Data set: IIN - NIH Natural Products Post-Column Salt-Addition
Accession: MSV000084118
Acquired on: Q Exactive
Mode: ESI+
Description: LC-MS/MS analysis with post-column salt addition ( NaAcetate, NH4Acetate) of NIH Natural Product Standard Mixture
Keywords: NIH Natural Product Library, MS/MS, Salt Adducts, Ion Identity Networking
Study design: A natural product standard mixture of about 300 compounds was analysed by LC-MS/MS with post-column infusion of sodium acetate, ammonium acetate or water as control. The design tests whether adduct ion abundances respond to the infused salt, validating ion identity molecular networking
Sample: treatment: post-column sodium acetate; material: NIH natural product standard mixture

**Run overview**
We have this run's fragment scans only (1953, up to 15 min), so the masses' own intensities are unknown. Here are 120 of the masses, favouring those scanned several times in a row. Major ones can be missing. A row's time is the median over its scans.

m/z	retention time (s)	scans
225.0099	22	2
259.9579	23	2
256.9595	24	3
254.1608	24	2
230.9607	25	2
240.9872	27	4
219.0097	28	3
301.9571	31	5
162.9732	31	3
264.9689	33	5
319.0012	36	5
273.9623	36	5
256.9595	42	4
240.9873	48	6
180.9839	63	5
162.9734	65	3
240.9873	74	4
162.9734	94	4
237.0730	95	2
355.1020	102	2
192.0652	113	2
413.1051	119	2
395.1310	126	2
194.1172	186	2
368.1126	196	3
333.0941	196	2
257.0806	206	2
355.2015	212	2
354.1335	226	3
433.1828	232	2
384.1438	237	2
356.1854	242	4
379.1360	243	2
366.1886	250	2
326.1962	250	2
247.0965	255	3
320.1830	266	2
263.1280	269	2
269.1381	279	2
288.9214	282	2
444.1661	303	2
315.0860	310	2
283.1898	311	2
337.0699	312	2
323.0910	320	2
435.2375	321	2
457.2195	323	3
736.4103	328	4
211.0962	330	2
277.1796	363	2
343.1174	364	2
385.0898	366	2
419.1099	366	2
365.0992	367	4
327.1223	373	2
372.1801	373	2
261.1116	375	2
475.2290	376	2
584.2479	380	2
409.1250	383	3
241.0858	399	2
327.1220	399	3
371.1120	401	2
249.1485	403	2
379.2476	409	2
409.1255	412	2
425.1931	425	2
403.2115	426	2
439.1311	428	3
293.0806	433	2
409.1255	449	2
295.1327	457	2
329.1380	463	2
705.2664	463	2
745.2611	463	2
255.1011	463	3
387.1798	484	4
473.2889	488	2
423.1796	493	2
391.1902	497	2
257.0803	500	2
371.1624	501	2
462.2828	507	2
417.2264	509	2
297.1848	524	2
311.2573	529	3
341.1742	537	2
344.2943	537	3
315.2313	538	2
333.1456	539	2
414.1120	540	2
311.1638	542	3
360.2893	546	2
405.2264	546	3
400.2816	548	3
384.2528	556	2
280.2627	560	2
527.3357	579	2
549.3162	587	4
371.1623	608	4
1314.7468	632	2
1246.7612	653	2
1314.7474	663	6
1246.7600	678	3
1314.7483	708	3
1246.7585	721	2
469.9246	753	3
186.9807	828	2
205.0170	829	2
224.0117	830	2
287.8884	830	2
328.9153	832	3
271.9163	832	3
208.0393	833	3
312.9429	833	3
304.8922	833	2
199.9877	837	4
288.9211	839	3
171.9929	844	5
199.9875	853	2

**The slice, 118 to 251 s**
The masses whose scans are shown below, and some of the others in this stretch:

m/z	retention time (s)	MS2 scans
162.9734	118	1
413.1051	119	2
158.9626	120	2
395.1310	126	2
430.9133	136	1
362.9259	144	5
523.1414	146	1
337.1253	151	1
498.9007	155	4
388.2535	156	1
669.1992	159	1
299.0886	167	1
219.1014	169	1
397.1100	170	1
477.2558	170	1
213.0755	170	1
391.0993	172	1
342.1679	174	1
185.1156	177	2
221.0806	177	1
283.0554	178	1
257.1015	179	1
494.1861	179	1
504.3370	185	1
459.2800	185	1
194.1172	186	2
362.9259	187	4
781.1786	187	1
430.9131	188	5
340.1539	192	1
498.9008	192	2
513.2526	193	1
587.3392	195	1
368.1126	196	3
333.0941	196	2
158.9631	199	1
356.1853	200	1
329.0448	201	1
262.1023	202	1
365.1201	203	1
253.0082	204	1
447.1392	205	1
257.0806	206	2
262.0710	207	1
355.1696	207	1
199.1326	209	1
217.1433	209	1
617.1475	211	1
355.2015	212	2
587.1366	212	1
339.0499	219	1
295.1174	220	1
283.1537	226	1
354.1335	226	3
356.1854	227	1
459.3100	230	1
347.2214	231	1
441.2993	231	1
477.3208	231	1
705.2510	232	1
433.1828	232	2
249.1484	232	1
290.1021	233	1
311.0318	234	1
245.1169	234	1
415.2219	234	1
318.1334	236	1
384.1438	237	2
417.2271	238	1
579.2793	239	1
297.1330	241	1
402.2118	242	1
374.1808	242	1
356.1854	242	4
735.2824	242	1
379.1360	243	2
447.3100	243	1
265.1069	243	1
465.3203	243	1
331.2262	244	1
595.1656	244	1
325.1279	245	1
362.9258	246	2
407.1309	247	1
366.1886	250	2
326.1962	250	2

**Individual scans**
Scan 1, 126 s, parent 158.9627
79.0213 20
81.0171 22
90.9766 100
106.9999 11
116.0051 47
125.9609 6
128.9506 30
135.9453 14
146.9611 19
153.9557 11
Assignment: Reads as salt cluster ion.

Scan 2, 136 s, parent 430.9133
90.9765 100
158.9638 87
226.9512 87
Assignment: Reads as salt cluster ion.

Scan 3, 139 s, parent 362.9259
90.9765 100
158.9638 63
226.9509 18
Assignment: Reads as salt cluster ion.

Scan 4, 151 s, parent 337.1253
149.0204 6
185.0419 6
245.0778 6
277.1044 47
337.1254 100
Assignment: C15H22NaO7+; most likely C15H22O7 as [M+Na]+. No structure assigned.

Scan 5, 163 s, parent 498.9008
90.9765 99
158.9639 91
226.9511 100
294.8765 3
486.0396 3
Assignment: Reads as salt cluster ion.

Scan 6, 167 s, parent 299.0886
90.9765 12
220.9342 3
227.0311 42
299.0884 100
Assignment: Ion formula probably C15H16NaO5+.

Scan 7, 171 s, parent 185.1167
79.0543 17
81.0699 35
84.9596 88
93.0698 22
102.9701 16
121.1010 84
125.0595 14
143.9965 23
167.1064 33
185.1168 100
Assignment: Fragments: 167.1064 C10H15O2+, 121.1010 C9H13+, 81.0699 C6H9+. C10H17O3+; most likely C10H16O3 as [M+H]+. No structure assigned.

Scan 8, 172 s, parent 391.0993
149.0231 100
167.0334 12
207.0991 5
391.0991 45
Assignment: Tentative formulas, best first: C17H20NaO9+ 0.65. The first would be C17H20O9 as [M+Na]+.

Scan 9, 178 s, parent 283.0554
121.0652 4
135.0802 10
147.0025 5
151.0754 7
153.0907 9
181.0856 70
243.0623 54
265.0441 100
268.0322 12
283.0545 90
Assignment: Neutral losses: H2O to 265.0441.

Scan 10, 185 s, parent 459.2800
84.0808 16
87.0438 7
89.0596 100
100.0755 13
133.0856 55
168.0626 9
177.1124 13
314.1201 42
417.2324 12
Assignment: Neutral losses: C3H6 to 417.2324.

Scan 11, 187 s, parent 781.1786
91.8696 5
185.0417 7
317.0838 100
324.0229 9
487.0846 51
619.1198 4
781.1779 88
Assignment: [M+Na]+ of C32H38O21; a weak lead is O=c1c(OC2OC(CO)C(O)C(O)C2OC2OCC(O)C(O)C2O)c(-c2ccc(O)c(O)c2)oc2cc(OC3OC(CO)C(O)C(O)C3O)cc(O)c12 or something close to it.
Candidates for C32H38O21 [M+Na]+, with the chance of each: O=c1c(OC2OC(CO)C(O)C(O)C2OC2OCC(O)C(O)C2O)c(-c2ccc(O)c(O)c2)oc2cc(OC3OC(CO)C(O)C(O)C3O)cc(O)c12 0.12; Peltatoside 7-O-beta-glucopyranoside, O=c1c(OC2OC(COC3OCC(O)C(O)C3O)C(O)C(O)C2O)c(-c2ccc(O)c(O)c2)oc2cc(OC3OC(CO)C(O)C(O)C3O)cc(O)c12 0.03; not listed 0.85

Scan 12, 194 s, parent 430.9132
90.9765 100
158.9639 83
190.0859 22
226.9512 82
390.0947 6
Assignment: Reads as salt cluster ion.

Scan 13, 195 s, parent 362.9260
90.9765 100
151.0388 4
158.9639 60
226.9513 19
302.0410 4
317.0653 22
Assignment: Reads as salt cluster ion.

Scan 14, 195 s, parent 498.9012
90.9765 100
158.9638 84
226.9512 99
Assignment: Reads as salt cluster ion.

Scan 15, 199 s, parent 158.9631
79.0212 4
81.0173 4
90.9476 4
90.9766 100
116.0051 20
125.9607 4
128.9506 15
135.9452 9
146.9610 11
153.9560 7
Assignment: Reads as salt cluster ion.

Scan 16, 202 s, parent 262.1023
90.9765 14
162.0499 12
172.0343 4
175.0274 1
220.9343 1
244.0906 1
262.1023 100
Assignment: Tentative formulas, best first: C11H21NO2PS+ 0.13.

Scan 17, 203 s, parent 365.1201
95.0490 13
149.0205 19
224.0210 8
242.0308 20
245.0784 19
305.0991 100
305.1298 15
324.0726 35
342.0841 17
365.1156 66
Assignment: Neutral losses: C2H4O2 to 305.0991.

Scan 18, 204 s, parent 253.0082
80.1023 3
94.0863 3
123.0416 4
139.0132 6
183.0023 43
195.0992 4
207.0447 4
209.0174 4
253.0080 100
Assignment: Ion formula probably C5H11NaO8P+.

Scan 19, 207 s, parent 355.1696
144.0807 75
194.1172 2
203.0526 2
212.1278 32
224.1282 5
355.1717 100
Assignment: Tentative formulas, best first: C13H27N2O9+ 0.14.

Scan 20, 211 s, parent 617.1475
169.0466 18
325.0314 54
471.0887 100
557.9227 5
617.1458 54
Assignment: C27H30NaO15+; most likely C27H30O15 as [M+Na]+. No structure assigned.

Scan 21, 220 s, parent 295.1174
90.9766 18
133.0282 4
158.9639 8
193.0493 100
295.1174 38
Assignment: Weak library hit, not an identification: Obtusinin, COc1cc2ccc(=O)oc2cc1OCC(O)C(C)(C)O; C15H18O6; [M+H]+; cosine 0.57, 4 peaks. Tentative formulas, best first: C15H19O6+ 0.63. The first would be C15H18O6 as [M+H]+.

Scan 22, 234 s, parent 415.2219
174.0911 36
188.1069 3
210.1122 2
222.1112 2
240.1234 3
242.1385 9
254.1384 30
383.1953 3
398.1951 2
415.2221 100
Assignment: Fragments: 254.1384 C13H20NO4+, 242.1385 C12H20NO4+, 240.1234 C12H18NO4+, 174.0911 C11H12NO+. Level 3: C23H30N2O5 | [M+H]+ | Methyle reserpate or isomer | COC(=O)C1C2CC3c4[nH]c5cc(OC)ccc5c4CCN3CC2CC(O)C1OC

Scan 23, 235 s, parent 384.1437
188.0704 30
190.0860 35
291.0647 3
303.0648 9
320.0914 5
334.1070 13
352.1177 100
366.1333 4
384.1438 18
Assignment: [M+H]+, C21H21NO6, COC1OC2c3cc4c(cc3CCN(C)C2c2ccc3c(c21)OCO3)OCO4, Rhoeadine [level 2]

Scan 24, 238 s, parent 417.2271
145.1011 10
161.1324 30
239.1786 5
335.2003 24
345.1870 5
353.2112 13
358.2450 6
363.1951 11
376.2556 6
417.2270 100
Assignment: Fragment formulas: 363.1951 C24H27O3+, 353.2112 C23H29O3+, 335.2003 C23H27O2+, 239.1786 C18H23+, 161.1324 C12H17+, 145.1011 C11H13+. Ion formula C24H33O6+; adduct and structure open.

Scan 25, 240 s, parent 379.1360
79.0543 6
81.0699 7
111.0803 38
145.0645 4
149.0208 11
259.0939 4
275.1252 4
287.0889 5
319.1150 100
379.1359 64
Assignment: Ion formula C17H24NaO8+; adduct and structure open. Class: Carboxylic acids and derivatives.

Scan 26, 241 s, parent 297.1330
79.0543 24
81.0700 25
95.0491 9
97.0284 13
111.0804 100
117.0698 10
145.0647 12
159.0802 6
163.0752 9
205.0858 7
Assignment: Ion formula probably C15H21O6+.

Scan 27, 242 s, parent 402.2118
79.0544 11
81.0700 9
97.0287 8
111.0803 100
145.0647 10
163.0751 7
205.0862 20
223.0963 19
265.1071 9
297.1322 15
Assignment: Fragment formulas: 223.0963 C12H15O4+, 205.0862 C12H13O3+, 111.0803 C7H11O+. C19H32NO8+; most likely C19H28O8 as [M+NH4]+. No structure assigned. Class: Carboxylic acids and derivatives.
Candidates for C19H28O8 [M+NH4]+, with the chance of each: CCCC(=O)OC(C=CC(OC)C(O)C1CC=CC(=O)O1)C(C)OC(C)=O (in silico) 0.11; not listed 0.89

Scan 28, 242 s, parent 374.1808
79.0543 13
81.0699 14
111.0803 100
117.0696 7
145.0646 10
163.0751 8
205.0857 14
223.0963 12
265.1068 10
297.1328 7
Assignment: [M+NH4]+, C17H24O8, C(C)(=O)OC(C=CC(OC)C(O)C1CC=CC(=O)O1)C(C)OC(C)=O, [(E)-3-acetyloxy-7-hydroxy-6-methoxy-7-(6-oxo-2,3-dihydropyran-2-yl)hept-4-en-2-yl] acetate [level 2]

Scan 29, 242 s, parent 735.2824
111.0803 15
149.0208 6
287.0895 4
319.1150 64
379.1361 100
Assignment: Comes out with scan 28, and together they fit one molecule, C17H24O8, as [M+NH4]+ there and [2M+Na]+ here. So this ion is probably C34H48NaO16+.

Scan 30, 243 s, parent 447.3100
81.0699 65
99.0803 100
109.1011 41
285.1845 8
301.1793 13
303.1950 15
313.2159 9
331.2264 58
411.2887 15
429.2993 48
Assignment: Assigned ions: 331.2264 C21H31O3+, 99.0803 C6H11O+, 81.0699 C6H9+. Level 2: Ecdysone | C27H44O6 | [M+H-H2O]+ | CC(C(O)CCC(C)(C)O)C1CCC2(O)C3=CC(=O)C4CC(O)C(O)CC4(C)C3CCC12C

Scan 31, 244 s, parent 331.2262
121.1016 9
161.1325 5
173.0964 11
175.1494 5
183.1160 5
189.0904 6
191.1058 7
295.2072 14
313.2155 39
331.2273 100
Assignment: Assigned product ions: 313.2155 C21H29O2+, 191.1058 C12H15O2+, 173.0964 C12H13O+, 121.1016 C9H13+. Ion formula C21H31O3+; adduct and structure open.
Candidates, with the chance of each: CC(O)C1CCC2C3=CC(=O)C4CC(O)C(O)CC4(C)C3CCC21C as [M+H-H2O]+ 0.08; C=CC1CCC2C3=CC(=O)C4CC(O)C(O)CC4(C)C3CCC12C as [M+H]+ (in silico) 0.07; 17-hydroxypregn-4-ene-3,6-dione, CCC1(O)CCC2C3CC(=O)C4=CC(=O)CCC4(C)C3CCC21C as [M+H]+ 0.04; Alfadolone, CC12CC(=O)C3C(CCC4CC(O)CCC43C)C1CCC2C(=O)CO as [M+H-H2O]+ 0.04; 7-Ketopregnenolone, CC(=O)C1CCC2C3C(=O)C=C4CC(O)CCC4(C)C3CCC12C as [M+H]+ 0.04; not listed 0.73

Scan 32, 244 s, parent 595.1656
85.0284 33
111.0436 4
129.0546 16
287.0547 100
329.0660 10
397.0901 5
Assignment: Peaks explained: 287.0547 C15H11O6+, 85.0284 C4H5O2+. Ion formula C27H31O15+; adduct and structure open. Class: Flavonoids.

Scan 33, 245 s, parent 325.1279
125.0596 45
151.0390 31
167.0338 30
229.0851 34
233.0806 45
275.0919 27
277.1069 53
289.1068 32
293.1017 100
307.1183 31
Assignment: C16H21O7+; most likely C16H20O7 as [M+H]+. No structure assigned.

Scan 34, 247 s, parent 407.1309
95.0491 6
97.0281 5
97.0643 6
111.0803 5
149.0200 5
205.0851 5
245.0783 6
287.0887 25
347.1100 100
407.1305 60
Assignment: Assigned product ions: 347.1100 C16H20NaO7+, 287.0887 C14H16NaO5+. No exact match. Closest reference: [(E)-3-acetyloxy-6,7-dihydroxy-7-(6-oxo-2,3-dihydropyran-2-yl)hept-4-en-2-yl] acetate, CC(=O)OC(C)C(C=CC(O)C(O)C1CC=CC(=O)O1)OC(C)=O ([M+Na]+ 365.1207), shifted by +42.0106 (+C2H2O). Formula C18H24O9, [M+Na]+. Reads as an acetyl group added. The formula is firmer than the structure.

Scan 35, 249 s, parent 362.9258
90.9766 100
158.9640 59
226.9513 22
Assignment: Reads as salt cluster ion.

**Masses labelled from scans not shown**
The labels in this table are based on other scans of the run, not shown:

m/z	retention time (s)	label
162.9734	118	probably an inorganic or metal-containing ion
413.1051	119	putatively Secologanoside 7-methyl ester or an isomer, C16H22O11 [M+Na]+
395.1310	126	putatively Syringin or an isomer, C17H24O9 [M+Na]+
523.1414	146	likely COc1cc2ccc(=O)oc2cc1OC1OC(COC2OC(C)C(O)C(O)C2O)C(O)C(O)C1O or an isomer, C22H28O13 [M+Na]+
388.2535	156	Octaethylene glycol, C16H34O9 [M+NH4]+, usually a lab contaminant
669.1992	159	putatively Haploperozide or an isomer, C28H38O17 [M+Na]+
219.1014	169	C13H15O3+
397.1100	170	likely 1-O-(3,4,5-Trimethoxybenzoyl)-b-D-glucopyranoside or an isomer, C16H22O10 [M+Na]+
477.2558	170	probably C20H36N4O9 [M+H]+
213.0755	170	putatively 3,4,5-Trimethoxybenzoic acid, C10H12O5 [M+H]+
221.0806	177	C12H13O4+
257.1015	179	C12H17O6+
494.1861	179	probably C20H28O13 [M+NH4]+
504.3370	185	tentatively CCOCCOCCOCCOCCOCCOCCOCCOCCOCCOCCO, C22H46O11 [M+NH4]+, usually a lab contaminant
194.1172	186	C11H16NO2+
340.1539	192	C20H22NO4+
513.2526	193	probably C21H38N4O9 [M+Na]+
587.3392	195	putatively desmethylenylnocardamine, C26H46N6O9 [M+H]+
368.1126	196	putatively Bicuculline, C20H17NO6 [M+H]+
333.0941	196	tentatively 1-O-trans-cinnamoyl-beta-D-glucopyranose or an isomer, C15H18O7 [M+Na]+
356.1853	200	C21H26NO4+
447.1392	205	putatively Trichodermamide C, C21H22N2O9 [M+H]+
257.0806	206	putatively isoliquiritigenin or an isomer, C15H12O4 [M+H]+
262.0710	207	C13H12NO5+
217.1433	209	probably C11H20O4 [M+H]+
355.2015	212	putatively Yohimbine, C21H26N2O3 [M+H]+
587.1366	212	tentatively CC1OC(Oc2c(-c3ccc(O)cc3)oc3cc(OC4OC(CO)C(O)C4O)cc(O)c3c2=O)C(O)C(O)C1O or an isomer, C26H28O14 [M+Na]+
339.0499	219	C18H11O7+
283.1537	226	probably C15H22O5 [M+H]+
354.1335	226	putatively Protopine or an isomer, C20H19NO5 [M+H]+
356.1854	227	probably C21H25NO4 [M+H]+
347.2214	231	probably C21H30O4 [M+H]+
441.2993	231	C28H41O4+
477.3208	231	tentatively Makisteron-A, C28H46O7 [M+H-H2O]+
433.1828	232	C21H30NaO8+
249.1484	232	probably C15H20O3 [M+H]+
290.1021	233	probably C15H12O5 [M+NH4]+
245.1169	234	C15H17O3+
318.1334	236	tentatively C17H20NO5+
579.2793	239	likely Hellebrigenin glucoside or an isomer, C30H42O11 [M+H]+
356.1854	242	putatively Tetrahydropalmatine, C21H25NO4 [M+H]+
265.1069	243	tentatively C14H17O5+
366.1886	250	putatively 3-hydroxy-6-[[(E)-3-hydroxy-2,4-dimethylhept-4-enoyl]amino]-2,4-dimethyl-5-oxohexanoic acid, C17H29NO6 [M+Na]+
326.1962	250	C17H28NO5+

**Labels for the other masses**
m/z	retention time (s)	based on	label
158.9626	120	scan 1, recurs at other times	probably a salt cluster ion (perhaps background, or a peak's tail)
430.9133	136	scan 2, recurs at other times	probably a salt cluster ion (perhaps background, or a peak's tail)
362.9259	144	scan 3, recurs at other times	probably a salt cluster ion (perhaps background, or a peak's tail)
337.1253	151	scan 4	probably C15H22O7 [M+Na]+
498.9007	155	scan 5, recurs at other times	probably a salt cluster ion (perhaps background, or a peak's tail)
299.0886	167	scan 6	tentatively C15H16NaO5+
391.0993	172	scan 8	no label
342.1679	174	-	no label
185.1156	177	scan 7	probably C10H16O3 [M+H]+
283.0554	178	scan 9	no label
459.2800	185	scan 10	no label
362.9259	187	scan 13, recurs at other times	probably a salt cluster ion (perhaps background, or a peak's tail)
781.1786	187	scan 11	tentatively O=c1c(OC2OC(CO)C(O)C(O)C2OC2OCC(O)C(O)C2O)c(-c2ccc(O)c(O)c2)oc2cc(OC3OC(CO)C(O)C(O)C3O)cc(O)c12 or an isomer, C32H38O21 [M+Na]+
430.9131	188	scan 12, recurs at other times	probably a salt cluster ion (perhaps background, or a peak's tail)
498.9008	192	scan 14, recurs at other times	probably a salt cluster ion (perhaps background, or a peak's tail)
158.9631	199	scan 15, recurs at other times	probably a salt cluster ion (perhaps background, or a peak's tail)
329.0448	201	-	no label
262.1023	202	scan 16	no label
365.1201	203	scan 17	no label
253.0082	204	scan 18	tentatively C5H11NaO8P+
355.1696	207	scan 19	no label
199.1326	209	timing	probably [M+H-H2O]+ of the molecule that gives 217.1433 (C11H20O4)
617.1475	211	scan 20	probably C27H30O15 [M+Na]+
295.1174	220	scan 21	no label
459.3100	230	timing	probably [M+H-2H2O]+ of the molecule that gives 477.3208 (tentatively Makisteron-A)
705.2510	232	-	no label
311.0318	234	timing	probably [M+K]+ of the molecule that gives 290.1021 (C15H12O5)
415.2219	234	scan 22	tentatively Methyle reserpate or an isomer, C23H30N2O5 [M+H]+
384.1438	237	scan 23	putatively Rhoeadine, C21H21NO6 [M+H]+
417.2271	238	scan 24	C24H33O6+
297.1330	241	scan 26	tentatively C15H21O6+
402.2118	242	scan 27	probably C19H28O8 [M+NH4]+
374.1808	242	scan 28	putatively [(E)-3-acetyloxy-7-hydroxy-6-methoxy-7-(6-oxo-2,3-dihydropyran-2-yl)hept-4-en-2-yl] acetate, C17H24O8 [M+NH4]+
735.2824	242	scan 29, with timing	probably [2M+Na]+ of the molecule that gives 374.1808 (C17H24O8)
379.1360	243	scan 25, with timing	probably [M+Na]+ of the molecule that gives 374.1808 (C17H24O8)
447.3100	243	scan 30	putatively Ecdysone, C27H44O6 [M+H-H2O]+
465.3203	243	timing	probably [M+H]+ of the molecule that gives 447.3100 (putatively Ecdysone)
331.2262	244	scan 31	C21H31O3+
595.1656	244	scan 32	C27H31O15+
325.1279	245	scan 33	probably C16H20O7 [M+H]+
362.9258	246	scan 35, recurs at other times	probably a salt cluster ion (perhaps background, or a peak's tail)
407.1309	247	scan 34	probably C18H24O9 [M+Na]+

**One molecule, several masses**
- At 209 s, 2 masses probably come from one molecule, C11H20O4: 217.1433 [M+H]+ and 199.1326 [M+H-H2O]+.
- At 231 s, 2 masses probably come from one molecule, tentatively Makisteron-A (C28H46O7): 477.3208 [M+H-H2O]+ and 459.3100 [M+H-2H2O]+.
- At 233 s, 2 masses probably come from one molecule, C15H12O5: 290.1021 [M+NH4]+ and 311.0318 [M+K]+.
- At 242 s, 3 masses probably come from one molecule, putatively [(E)-3-acetyloxy-7-hydroxy-6-methoxy-7-(6-oxo-2,3-dihydropyran-2-yl)hept-4-en-2-yl] acetate (C17H24O8): 374.1808 [M+NH4]+, 379.1360 [M+Na]+ and 735.2824 [2M+Na]+.
- At 243 s, 2 masses probably come from one molecule, putatively Ecdysone (C27H44O6): 447.3100 [M+H-H2O]+ and 465.3203 [M+H]+.